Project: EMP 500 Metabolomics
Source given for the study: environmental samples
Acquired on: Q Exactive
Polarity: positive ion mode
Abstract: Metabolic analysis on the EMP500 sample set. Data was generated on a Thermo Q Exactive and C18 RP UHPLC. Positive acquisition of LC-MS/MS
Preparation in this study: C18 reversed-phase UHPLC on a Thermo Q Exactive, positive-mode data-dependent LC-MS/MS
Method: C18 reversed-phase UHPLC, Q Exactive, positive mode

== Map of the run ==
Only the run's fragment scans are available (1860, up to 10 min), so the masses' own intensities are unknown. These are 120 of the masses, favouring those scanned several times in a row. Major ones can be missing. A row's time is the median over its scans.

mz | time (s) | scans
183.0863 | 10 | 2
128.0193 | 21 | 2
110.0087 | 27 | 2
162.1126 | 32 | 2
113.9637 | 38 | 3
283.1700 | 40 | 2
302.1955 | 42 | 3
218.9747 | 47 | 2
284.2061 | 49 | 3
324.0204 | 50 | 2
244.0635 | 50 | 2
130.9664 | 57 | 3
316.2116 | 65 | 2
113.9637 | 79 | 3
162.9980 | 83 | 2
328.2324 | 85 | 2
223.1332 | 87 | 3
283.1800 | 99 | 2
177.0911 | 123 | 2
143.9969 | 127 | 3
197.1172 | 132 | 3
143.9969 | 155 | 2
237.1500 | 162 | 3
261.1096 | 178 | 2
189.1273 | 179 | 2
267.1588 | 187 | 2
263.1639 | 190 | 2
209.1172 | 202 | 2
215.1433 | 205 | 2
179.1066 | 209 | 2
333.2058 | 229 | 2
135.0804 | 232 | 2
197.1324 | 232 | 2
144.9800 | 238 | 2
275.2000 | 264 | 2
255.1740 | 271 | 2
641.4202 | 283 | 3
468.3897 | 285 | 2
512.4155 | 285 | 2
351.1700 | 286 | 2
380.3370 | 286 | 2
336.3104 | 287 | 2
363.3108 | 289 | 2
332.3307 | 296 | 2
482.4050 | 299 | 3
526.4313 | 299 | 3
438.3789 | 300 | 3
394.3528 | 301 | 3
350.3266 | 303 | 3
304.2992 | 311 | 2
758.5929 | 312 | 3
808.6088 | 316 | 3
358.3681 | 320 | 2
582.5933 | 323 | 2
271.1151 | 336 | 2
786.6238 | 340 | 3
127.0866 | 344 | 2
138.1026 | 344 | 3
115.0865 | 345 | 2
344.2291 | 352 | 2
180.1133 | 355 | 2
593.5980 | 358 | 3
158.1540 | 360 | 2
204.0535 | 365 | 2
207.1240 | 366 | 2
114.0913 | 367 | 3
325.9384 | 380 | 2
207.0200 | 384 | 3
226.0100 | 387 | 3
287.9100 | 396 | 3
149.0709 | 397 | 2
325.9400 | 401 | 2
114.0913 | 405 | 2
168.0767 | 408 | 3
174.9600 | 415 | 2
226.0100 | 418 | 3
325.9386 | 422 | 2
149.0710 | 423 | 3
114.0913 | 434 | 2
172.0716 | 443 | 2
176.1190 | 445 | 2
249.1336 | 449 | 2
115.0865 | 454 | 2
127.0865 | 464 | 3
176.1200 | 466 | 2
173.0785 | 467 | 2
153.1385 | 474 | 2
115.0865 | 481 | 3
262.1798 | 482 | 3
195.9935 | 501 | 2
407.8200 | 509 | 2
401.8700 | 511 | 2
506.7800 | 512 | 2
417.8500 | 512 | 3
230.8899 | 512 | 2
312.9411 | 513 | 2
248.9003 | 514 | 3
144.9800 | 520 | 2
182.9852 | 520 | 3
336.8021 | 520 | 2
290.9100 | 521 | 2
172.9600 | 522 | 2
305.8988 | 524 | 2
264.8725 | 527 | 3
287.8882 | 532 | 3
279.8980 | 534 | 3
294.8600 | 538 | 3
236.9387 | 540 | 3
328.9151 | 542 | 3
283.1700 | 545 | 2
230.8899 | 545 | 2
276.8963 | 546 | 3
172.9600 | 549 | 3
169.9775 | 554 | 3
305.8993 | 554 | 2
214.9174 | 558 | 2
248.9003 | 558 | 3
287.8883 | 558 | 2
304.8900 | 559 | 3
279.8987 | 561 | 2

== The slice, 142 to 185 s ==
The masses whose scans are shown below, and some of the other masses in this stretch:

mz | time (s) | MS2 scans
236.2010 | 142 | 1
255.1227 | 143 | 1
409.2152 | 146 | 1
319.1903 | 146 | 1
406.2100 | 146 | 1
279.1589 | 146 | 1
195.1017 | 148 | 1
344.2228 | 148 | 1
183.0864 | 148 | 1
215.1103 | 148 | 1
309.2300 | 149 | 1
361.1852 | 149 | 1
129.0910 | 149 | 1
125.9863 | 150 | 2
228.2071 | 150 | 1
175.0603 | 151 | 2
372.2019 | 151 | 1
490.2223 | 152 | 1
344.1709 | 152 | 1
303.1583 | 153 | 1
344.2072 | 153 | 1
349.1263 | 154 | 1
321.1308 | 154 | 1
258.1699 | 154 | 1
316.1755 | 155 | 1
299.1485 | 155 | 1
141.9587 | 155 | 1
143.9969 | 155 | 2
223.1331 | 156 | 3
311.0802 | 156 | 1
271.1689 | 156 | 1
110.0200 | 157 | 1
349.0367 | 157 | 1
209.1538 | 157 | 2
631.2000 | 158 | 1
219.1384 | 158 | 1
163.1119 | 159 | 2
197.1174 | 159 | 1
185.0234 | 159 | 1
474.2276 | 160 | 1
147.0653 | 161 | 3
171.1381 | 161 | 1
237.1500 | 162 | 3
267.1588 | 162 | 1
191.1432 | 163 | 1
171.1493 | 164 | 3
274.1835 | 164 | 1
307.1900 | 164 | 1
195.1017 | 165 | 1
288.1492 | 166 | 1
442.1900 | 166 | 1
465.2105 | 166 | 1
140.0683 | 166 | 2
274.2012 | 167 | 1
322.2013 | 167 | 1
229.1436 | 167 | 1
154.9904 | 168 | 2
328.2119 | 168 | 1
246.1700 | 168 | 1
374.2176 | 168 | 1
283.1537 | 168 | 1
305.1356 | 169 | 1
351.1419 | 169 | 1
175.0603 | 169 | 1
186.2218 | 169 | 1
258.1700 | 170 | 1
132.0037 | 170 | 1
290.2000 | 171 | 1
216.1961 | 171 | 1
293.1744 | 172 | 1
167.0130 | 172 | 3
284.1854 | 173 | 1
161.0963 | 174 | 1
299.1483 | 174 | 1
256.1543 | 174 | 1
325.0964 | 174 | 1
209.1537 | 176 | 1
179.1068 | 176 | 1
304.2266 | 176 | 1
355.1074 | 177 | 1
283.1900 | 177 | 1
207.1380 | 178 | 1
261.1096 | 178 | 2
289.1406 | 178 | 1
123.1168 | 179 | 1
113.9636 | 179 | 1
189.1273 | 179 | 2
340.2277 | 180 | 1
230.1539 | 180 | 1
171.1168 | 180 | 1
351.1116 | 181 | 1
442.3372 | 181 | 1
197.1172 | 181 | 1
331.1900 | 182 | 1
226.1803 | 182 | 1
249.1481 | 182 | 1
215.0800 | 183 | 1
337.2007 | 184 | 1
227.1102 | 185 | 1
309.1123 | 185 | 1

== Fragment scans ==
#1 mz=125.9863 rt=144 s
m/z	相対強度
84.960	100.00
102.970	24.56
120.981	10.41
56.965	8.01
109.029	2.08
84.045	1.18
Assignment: Probably not a sample metabolite as such: calcium adduct ion, CaC3H4NO2+.

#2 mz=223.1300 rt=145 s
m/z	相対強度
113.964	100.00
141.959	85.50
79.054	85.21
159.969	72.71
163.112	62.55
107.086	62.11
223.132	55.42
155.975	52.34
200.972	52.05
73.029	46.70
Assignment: Ion formula probably C11H20NaO3+. This ion alone may not settle the call. Much of the strong signal is not assigned to this ion.

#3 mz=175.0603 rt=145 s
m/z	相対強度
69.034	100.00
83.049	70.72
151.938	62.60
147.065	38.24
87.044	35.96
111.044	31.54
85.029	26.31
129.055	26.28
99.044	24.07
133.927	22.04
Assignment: Likely formula C7H10O5 ([M+H]+, ion C7H11O5+).
Annotated peaks: 147.065 C6H11O4+ (CO lost); 129.055 C6H9O3+ (CH2O2 lost); 111.044 C6H7O2+ (CH2O2 + H2O lost); 99.044 C5H7O2+ (C2H4O3 lost); 87.044 C4H7O2+ (C3H4O3 lost); 85.029 C4H5O2+ (C3H6O3 lost); 83.049 C5H7O+ (C2H4O4 lost); 69.034 C4H5O+
Possible structures (probability): O=COC1COC2C(O)COC12 as [M+H]+: 0.41; [2-(3,4-dihydroxyoxolan-2-yl)-2-hydroxyethyl] formate, O=COCC(O)C1OCC(O)C1O as [M+H-H2O]+: 0.06; 3,5,10,11-tetraoxatricyclo[6.2.1.02,6]undecan-7-ol, OC1C2COC(O2)C2OCOC12 as [M+H]+: 0.06; none of these: 0.47

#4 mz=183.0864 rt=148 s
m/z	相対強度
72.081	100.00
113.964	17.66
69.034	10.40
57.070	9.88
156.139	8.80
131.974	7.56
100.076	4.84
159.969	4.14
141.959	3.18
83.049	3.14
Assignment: Ion formula C6H15O6+; adduct and structure open. A better scan would help confirm this. Much of the strong signal is not assigned to this ion.

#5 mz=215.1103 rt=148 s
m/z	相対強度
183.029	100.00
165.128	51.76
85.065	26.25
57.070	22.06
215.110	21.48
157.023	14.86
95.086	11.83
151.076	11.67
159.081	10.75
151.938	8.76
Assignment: Ion formula C11H19O2S+; adduct and structure open. A better scan would help confirm this.

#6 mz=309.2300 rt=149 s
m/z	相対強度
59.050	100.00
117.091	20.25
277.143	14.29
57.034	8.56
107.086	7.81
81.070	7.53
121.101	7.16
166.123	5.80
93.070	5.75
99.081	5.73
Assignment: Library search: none. Tentative formulas, best first: C16H29N4O2+ 0.08. Low-mass fragments fit 121.101 C9H13+, 107.086 C8H11+, 99.081 C6H11O+, 93.070 C7H9+, 81.070 C6H9+, 59.050 C3H7O+, 57.034 C3H5O+.

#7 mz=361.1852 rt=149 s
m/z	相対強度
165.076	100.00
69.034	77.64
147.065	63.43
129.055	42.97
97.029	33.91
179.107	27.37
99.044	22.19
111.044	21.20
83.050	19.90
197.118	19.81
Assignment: Ion formula probably C17H29O8+.
Annotated peaks: 197.118 C11H17O3+; 179.107 C11H15O2+; 165.076 C6H13O5+; 147.065 C6H11O4+; 129.055 C6H9O3+; 111.044 C6H7O2+; 99.044 C5H7O2+; 97.029 C5H5O2+; 83.050 C5H7O+; 69.034 C4H5O+

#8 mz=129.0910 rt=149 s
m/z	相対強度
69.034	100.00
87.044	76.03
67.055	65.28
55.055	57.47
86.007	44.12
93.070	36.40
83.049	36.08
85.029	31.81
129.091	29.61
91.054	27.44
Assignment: Likely formula C7H12O2 ([M+H]+, ion C7H13O2+).
Annotated peaks: 129.091 C7H13O2+ (precursor); 93.070 C7H9+ (2 H2O lost); 87.044 C4H7O2+ (C3H6 lost); 85.029 C4H5O2+ (C3H8 lost); 83.049 C5H7O+ (C2H6O lost); 69.034 C4H5O+ (C3H8O lost); 67.055 C5H7+ (C2H6O2 lost); 55.055 C4H7+ (C3H6O2 lost)

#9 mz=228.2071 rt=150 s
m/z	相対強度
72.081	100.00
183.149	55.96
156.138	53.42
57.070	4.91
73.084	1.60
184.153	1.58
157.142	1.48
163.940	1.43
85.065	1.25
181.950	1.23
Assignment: Ion formula C12H26N3O+; adduct and structure open.
Annotated peaks: 183.149 C10H19N2O+ (C2H7N lost); 156.138 C9H18NO+ (C3H8N2 lost); 72.081 C4H10N+; 57.070 C4H9+

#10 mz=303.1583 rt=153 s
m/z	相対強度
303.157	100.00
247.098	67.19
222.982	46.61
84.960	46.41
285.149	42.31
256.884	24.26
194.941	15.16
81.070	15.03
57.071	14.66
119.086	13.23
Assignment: Ion formula probably C18H23O4+.
Annotated peaks: 303.157 C18H23O4+ (precursor); 285.149 C18H21O3+ (H2O lost); 247.098 C14H15O4+ (C4H8 lost); 119.086 C9H11+; 81.070 C6H9+; 57.071 C4H9+
Possible structures for C18H22O4 [M+H]+ (probability): terbucromil, CC(C)(C)c1cc(C(C)(C)C)c2oc(C(=O)O)cc(=O)c2c1: 0.46; CC1=CC2c3cc(C(=O)O)c(C)c(O)c3OC(C)(C)C2CC1: 0.09; none of these: 0.45

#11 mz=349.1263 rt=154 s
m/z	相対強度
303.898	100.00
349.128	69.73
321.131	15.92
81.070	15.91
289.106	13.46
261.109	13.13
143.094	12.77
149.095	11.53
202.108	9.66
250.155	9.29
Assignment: Ion formula C16H22NaO7+; adduct and structure open. This ion alone may not settle the call.

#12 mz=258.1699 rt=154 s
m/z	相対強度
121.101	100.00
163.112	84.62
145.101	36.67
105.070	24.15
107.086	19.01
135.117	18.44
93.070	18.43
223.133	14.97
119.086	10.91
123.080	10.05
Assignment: Likely formula C13H20O4 ([M+NH4]+, ion C13H24NO4+).
Annotated peaks: 223.133 C13H19O3+ (H2O + NH3 lost); 163.112 C11H15O+; 145.101 C11H13+; 135.117 C10H15+; 123.080 C8H11O+; 121.101 C9H13+; 119.086 C9H11+; 107.086 C8H11+; 105.070 C8H9+; 93.070 C7H9+

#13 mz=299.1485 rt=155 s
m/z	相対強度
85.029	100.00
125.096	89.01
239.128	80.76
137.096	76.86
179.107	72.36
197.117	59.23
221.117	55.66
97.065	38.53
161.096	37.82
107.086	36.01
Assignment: Likely formula C15H22O6 ([M+H]+, ion C15H23O6+).
Annotated peaks: 239.128 C13H19O4+ (C2H4O2 lost); 221.117 C13H17O3+ (C2H6O3 lost); 197.117 C11H17O3+; 179.107 C11H15O2+; 161.096 C11H13O+; 137.096 C9H13O+; 125.096 C8H13O+; 107.086 C8H11+; 97.065 C6H9O+; 85.029 C4H5O2+

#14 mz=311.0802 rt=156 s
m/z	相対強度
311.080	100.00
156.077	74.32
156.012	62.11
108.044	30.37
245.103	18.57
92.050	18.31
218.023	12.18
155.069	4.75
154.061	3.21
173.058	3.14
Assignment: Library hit: Sulfadimethoxine; C12H14N4O4S; [M+H]+; COc1cc(NS(=O)(=O)c2ccc(N)cc2)nc(OC)n1. The isomer Sulfadoxine (COc1ncnc(NS(=O)(=O)c2ccc(N)cc2)c1OC) fits about as well.
Annotated peaks: 311.080 C12H15N4O4S+ (precursor); 245.103 C12H13N4O2+ (H2O2S lost); 218.023 C6H8N3O4S+ (C6H7N lost); 156.077 C6H10N3O2+; 156.012 C6H6NO2S+; 154.061 C6H8N3O2+; 108.044 C6H6NO+; 92.050 C6H6N+

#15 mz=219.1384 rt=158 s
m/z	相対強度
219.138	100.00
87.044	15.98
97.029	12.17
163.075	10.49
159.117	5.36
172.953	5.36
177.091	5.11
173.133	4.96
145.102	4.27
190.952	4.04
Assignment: Ion formula C14H19O2+; adduct and structure open.
Annotated peaks: 219.138 C14H19O2+ (precursor); 177.091 C11H13O2+ (C3H6 lost); 173.133 C13H17+ (CH2O2 lost); 163.075 C10H11O2+ (C4H8 lost); 159.117 C12H15+ (C2H4O2 lost); 145.102 C11H13+ (C3H6O2 lost); 97.029 C5H5O2+; 87.044 C4H7O2+
Possible structures for C14H18O2 [M+H]+ (probability): C=C1CC2(CC(C(=C)C)CC=C2C)OC1=O: 0.09; C=C(C)C1CC=C(C2CC=CC(=O)O2)CC1: 0.03; none of these: 0.88

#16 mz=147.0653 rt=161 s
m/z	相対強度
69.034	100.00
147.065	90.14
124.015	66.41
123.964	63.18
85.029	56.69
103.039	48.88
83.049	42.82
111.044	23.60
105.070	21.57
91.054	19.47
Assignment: Ion formula C6H11O4+; adduct and structure open.
Annotated peaks: 147.065 C6H11O4+ (precursor); 111.044 C6H7O2+ (2 H2O lost); 103.039 C4H7O3+ (C2H4O lost); 85.029 C4H5O2+ (C2H6O2 lost); 83.049 C5H7O+ (CH2O2 + H2O lost); 69.034 C4H5O+ (C2H6O3 lost)

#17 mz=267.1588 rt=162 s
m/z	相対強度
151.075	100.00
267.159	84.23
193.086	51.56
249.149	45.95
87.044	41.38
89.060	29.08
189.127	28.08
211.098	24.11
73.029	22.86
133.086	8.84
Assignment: Ion formula C15H23O4+; adduct and structure open.
Annotated peaks: 267.159 C15H23O4+ (precursor); 249.149 C15H21O3+ (H2O lost); 211.098 C11H15O4+ (C4H8 lost); 193.086 C11H13O3+ (C4H10O lost); 189.127 C13H17O+ (C2H6O3 lost); 151.075 C9H11O2+; 87.044 C4H7O2+; 73.029 C3H5O2+

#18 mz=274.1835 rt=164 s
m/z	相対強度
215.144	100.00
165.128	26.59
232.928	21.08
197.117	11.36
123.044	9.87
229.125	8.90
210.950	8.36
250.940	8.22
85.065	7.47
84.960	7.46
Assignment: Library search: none. Formula: undetermined. Low-mass fragments fit 85.065 C5H9O+.

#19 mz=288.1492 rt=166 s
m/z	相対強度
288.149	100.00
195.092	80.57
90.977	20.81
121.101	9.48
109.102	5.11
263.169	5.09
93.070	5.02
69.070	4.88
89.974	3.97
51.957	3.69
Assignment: [M+H]+ of C19H17N3; best candidate, uncertain: C.I. Basic Red 9, N=C1C=CC(=C(c2ccc(N)cc2)c2ccc(N)cc2)C=C1.
Annotated peaks: 288.149 C19H18N3+ (precursor); 195.092 C13H11N2+ (C6H7N lost); 121.101 C9H13+; 93.070 C7H9+; 69.070 C5H9+
Possible structures for C19H17N3 [M+H]+ (probability): C.I. Basic Red 9, N=C1C=CC(=C(c2ccc(N)cc2)c2ccc(N)cc2)C=C1: 0.66; none of these: 0.34

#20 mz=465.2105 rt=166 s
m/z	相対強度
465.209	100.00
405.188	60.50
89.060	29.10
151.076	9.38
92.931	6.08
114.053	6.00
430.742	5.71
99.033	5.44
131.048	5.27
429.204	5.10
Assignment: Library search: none. Formula: undetermined. Precursor loses C2H4O2 to 405.188. Low-mass fragments fit 89.060 C4H9O2+. Possible markers: 89.060 (polyethylene glycol unit).

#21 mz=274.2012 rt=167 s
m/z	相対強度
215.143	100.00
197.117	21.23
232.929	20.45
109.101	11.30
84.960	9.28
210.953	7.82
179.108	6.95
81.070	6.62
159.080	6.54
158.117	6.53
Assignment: Ion formula C14H28NO4+; adduct and structure open. A better scan would help confirm this. Much of the strong signal is not assigned to this ion.

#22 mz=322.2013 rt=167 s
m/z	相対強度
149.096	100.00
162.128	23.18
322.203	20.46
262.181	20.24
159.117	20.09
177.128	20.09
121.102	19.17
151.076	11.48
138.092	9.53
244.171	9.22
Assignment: Likely formula C18H27NO4 ([M+H]+, ion C18H28NO4+).
Annotated peaks: 322.203 C18H28NO4+ (precursor); 262.181 C16H24NO2+ (C2H4O2 lost); 244.171 C16H22NO+ (C2H6O3 lost); 177.128 C12H17O+; 162.128 C11H16N+; 159.117 C12H15+; 151.076 C9H11O2+; 149.096 C10H13O+; 138.092 C8H12NO+; 121.102 C9H13+

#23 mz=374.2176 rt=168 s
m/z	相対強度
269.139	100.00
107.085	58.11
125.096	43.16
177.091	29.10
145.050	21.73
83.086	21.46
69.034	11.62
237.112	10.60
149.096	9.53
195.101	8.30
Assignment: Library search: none. Tentative formulas, best first: C18H32NO7+ 0.75. Assuming C18H32NO7+: assigned product ions: 269.139 C14H21O5+, 177.091 C11H13O2+, 149.096 C10H13O+, 145.050 C6H9O4+, 125.096 C8H13O+, 107.085 C8H11+, 83.086 C6H11+, 69.034 C4H5O+.

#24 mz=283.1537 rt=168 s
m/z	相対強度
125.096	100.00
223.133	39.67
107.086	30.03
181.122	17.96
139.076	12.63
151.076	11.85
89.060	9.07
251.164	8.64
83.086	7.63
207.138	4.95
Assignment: Likely formula C15H22O5 ([M+H]+, ion C15H23O5+).
Annotated peaks: 223.133 C13H19O3+ (C2H4O2 lost); 207.138 C13H19O2+ (C2H4O3 lost); 181.122 C11H17O2+; 151.076 C9H11O2+; 139.076 C8H11O2+; 125.096 C8H13O+; 107.086 C8H11+; 89.060 C4H9O2+; 83.086 C6H11+

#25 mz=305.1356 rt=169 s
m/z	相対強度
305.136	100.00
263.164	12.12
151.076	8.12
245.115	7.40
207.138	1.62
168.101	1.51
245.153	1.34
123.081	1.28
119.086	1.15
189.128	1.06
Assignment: Comes out with scan 24, and the two masses fit one molecule, C15H22O5, as [M+H]+ there and [M+Na]+ here. The ion is then C15H22NaO5+.
Annotated peaks: 305.136 C15H22NaO5+ (precursor); 245.115 C13H18NaO3+ (C2H4O2 lost); 207.138 C13H19O2+ (C2H3NaO3 lost); 189.128 C13H17O+; 151.076 C9H11O2+; 123.081 C8H11O+; 119.086 C9H11+

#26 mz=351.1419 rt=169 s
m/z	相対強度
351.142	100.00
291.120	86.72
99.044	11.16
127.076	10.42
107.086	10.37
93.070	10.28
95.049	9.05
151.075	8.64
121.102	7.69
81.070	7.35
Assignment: Ion formula probably C16H24NaO7+.
Annotated peaks: 351.142 C16H24NaO7+ (precursor); 291.120 C14H20NaO5+ (C2H4O2 lost); 151.075 C9H11O2+; 127.076 C7H11O2+; 121.102 C9H13+; 107.086 C8H11+; 99.044 C5H7O2+; 95.049 C6H7O+; 93.070 C7H9+; 81.070 C6H9+

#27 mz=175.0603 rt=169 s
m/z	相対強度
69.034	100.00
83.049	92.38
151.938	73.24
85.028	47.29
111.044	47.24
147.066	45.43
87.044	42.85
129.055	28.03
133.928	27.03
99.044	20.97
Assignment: Likely formula C7H10O5 ([M+H]+, ion C7H11O5+).
Annotated peaks: 147.066 C6H11O4+ (CO lost); 129.055 C6H9O3+ (CH2O2 lost); 111.044 C6H7O2+ (CH2O2 + H2O lost); 99.044 C5H7O2+ (C2H4O3 lost); 87.044 C4H7O2+ (C3H4O3 lost); 85.028 C4H5O2+ (C3H6O3 lost); 83.049 C5H7O+ (C2H4O4 lost); 69.034 C4H5O+
Possible structures (probability): O=COC1COC2C(O)COC12 as [M+H]+: 0.41; [2-(3,4-dihydroxyoxolan-2-yl)-2-hydroxyethyl] formate, O=COCC(O)C1OCC(O)C1O as [M+H-H2O]+: 0.06; 3,5,10,11-tetraoxatricyclo[6.2.1.02,6]undecan-7-ol, OC1C2COC(O2)C2OCOC12 as [M+H]+: 0.06; none of these: 0.47

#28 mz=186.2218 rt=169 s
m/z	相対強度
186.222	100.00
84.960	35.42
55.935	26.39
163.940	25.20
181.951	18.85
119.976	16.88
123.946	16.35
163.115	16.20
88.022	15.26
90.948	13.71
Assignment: Ion formula C12H28N+; adduct and structure open. A better scan would help confirm this. Much of the strong signal is not assigned to this ion.

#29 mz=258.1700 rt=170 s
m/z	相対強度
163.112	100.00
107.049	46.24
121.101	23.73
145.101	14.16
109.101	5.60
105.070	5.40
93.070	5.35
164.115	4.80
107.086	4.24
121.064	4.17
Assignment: Likely formula C13H20O4 ([M+NH4]+, ion C13H24NO4+).
Annotated peaks: 163.112 C11H15O+; 145.101 C11H13+; 121.101 C9H13+; 121.064 C8H9O+; 109.101 C8H13+; 107.086 C8H11+; 107.049 C7H7O+; 105.070 C8H9+; 93.070 C7H9+

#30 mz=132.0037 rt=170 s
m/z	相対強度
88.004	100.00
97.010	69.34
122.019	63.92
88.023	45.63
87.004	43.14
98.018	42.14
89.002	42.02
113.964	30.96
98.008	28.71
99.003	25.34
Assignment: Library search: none. Formula: undetermined.

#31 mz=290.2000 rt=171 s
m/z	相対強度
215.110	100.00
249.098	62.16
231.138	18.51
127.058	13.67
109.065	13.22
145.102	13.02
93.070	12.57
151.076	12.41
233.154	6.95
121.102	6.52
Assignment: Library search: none. Formula: undetermined.

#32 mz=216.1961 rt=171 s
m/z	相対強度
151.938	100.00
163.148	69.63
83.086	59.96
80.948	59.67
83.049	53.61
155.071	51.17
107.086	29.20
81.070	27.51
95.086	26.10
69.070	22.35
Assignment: Likely formula C12H22O2 ([M+NH4]+, ion C12H26NO2+).
Annotated peaks: 163.148 C12H19+ (2 H2O + NH3 lost); 107.086 C8H11+; 95.086 C7H11+; 83.086 C6H11+; 83.049 C5H7O+; 81.070 C6H9+; 69.070 C5H9+

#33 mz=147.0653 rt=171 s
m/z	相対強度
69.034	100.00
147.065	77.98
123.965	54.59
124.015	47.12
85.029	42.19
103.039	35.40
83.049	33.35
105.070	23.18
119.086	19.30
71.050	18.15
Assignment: Ion formula C6H11O4+; adduct and structure open. Possibly formed in the source.
Annotated peaks: 147.065 C6H11O4+ (precursor); 103.039 C4H7O3+ (C2H4O lost); 85.029 C4H5O2+ (C2H6O2 lost); 83.049 C5H7O+ (CH2O2 + H2O lost); 71.050 C4H7O+ (C2H4O3 lost); 69.034 C4H5O+ (C2H6O3 lost)

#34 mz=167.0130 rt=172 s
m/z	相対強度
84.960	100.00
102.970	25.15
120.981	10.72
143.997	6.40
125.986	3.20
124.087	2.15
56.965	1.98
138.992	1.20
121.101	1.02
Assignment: Reads as inorganic or metal-containing ion.

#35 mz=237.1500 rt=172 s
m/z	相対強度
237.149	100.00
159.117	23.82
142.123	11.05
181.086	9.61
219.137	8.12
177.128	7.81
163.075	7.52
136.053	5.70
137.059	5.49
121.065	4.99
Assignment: Likely formula C14H20O3 ([M+H]+, ion C14H21O3+).
Annotated peaks: 237.149 C14H21O3+ (precursor); 219.137 C14H19O2+ (H2O lost); 181.086 C10H13O3+ (C4H8 lost); 177.128 C12H17O+ (C2H4O2 lost); 163.075 C10H11O2+ (C4H10O lost); 159.117 C12H15+ (C2H6O3 lost); 137.059 C8H9O2+; 136.053 C8H8O2+•; 121.065 C8H9O+

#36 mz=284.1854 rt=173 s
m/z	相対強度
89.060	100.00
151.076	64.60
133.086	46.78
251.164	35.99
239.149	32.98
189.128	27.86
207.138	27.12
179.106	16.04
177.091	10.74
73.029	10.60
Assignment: Likely formula C15H22O4 ([M+NH4]+, ion C15H26NO4+).
Annotated peaks: 207.138 C13H19O2+ (C2H7NO2 lost); 189.128 C13H17O+; 179.106 C11H15O2+; 151.076 C9H11O2+; 73.029 C3H5O2+

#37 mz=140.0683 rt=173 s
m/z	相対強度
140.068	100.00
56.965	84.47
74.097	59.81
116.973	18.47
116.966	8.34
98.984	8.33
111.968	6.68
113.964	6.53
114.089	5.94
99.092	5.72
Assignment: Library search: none. Formula: undetermined.

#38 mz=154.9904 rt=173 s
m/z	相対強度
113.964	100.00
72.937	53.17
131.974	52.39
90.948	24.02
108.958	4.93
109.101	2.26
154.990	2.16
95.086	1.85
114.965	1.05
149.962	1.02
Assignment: Reads as inorganic or metal-containing ion.

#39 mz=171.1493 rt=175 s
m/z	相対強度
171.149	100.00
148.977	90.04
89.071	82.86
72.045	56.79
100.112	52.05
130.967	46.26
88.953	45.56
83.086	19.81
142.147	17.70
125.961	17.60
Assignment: Likely formula C9H18N2O ([M+H]+, ion C9H19N2O+).

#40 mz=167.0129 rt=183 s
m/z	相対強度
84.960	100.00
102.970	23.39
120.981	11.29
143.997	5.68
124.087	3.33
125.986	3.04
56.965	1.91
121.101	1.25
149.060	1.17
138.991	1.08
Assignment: Reads as inorganic or metal-containing ion.

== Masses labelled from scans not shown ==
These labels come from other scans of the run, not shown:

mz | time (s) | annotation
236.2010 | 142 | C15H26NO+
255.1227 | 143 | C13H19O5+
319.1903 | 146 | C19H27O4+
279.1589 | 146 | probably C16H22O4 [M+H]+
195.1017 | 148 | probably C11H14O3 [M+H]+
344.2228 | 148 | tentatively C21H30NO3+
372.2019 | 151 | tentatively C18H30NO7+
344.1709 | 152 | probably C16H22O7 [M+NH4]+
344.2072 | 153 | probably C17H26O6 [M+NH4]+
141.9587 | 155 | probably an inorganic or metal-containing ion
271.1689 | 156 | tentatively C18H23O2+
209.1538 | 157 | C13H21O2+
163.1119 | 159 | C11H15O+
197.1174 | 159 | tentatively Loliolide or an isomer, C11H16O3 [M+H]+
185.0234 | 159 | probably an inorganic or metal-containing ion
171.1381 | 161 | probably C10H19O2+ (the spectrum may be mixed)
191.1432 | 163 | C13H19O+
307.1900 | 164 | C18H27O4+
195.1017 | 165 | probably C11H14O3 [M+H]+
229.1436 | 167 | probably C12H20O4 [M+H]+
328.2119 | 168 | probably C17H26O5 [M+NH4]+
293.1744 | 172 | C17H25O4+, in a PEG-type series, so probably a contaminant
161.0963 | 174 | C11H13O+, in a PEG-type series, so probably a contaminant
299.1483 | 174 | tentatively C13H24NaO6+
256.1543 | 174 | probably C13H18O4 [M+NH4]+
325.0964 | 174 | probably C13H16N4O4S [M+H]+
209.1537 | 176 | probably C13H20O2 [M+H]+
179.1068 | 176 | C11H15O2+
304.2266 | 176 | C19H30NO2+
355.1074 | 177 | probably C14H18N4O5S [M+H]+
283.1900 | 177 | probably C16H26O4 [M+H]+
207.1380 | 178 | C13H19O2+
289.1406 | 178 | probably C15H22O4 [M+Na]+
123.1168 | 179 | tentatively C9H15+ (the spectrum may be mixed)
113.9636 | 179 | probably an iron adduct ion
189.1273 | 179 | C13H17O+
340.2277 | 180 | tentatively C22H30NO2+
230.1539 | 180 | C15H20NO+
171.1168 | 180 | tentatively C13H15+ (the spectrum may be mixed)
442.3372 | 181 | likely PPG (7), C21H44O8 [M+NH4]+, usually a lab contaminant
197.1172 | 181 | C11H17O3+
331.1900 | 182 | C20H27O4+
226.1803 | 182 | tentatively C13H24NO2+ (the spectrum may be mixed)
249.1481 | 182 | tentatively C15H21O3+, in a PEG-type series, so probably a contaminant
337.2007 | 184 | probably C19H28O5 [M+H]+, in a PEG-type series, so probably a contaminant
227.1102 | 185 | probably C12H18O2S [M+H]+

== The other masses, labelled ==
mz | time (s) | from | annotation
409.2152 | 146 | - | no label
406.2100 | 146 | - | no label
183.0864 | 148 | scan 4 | probably C6H15O6+ (the spectrum may be mixed)
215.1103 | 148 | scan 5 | probably C11H19O2S+
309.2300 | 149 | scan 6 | no label
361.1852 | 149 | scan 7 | tentatively C17H29O8+
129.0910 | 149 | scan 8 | probably C7H12O2 [M+H]+
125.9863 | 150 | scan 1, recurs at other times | probably a calcium adduct ion (perhaps background, or a peak's tail)
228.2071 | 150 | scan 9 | C12H26N3O+
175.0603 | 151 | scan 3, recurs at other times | probably C7H10O5 [M+H]+ (perhaps background, or a peak's tail)
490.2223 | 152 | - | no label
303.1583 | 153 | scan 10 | tentatively C18H23O4+
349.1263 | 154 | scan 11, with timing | probably [M+Na]+ of the molecule that gives 344.1709 (C16H22O7)
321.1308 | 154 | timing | probably [M+Na]+ of the molecule that gives 299.1485 (C15H22O6)
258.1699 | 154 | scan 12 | probably C13H20O4 [M+NH4]+
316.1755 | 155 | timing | probably [M+NH4]+ of the molecule that gives 299.1485 (C15H22O6)
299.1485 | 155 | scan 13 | probably C15H22O6 [M+H]+
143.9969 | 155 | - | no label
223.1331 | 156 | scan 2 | tentatively C11H20NaO3+ (the spectrum may be mixed)
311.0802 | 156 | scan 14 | putatively Sulfadimethoxine or an isomer, C12H14N4O4S [M+H]+, often an added standard
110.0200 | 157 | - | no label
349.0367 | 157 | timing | probably [M+K]+ of the molecule that gives 311.0802 (putatively Sulfadimethoxine or an isomer), often an added standard
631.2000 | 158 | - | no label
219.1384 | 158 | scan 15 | C14H19O2+
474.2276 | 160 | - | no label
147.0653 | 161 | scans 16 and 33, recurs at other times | C6H11O4+ (perhaps background, or a peak's tail)
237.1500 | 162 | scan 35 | probably C14H20O3 [M+H]+
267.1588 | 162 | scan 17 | C15H23O4+
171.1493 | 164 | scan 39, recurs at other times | probably C9H18N2O [M+H]+ (perhaps background, or a peak's tail)
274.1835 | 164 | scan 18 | no label
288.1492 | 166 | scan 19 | tentatively C.I. Basic Red 9, C19H17N3 [M+H]+, usually a lab contaminant
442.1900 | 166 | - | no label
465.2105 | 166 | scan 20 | no label
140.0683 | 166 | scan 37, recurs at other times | no label (perhaps background, or a peak's tail)
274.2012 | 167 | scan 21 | probably C14H28NO4+ (the spectrum may be mixed)
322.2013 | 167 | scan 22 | probably C18H27NO4 [M+H]+
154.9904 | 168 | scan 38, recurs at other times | probably an inorganic or metal-containing ion (perhaps background, or a peak's tail)
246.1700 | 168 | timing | probably [M+NH4]+ of the molecule that gives 229.1436 (C12H20O4)
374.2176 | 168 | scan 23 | no label
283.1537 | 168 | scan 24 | probably C15H22O5 [M+H]+
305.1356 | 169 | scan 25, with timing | probably [M+Na]+ of the molecule that gives 283.1537 (C15H22O5)
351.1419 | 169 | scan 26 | tentatively C16H24NaO7+
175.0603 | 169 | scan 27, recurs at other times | probably C7H10O5 [M+H]+ (perhaps background, or a peak's tail)
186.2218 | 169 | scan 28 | probably C12H28N+ (the spectrum may be mixed)
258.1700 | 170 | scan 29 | probably C13H20O4 [M+NH4]+
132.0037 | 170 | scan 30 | no label
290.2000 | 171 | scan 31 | no label
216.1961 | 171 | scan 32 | probably C12H22O2 [M+NH4]+
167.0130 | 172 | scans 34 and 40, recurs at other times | probably an inorganic or metal-containing ion (perhaps background, or a peak's tail)
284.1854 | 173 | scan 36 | probably C15H22O4 [M+NH4]+
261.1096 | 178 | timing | probably [M+Na]+ of the molecule that gives 256.1543 (C13H18O4)
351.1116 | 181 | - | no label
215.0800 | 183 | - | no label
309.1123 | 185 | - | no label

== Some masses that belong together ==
- At 152 s, 2 masses probably come from one molecule, C16H22O7: 344.1709 [M+NH4]+ and 349.1263 [M+Na]+.
- At 155 s, 3 masses probably come from one molecule, C15H22O6: 299.1485 [M+H]+, 321.1308 [M+Na]+ and 316.1755 [M+NH4]+.
- At 156 s, 2 masses probably come from one molecule, putatively Sulfadimethoxine or an isomer (C12H14N4O4S), often an added standard: 311.0802 [M+H]+ and 349.0367 [M+K]+.
- At 167 s, 2 masses probably come from one molecule, C12H20O4: 229.1436 [M+H]+ and 246.1700 [M+NH4]+.
- At 168 s, 2 masses probably come from one molecule, C15H22O5: 283.1537 [M+H]+ and 305.1356 [M+Na]+.
- At 174 s, 2 masses probably come from one molecule, C13H18O4: 256.1543 [M+NH4]+ and 261.1096 [M+Na]+.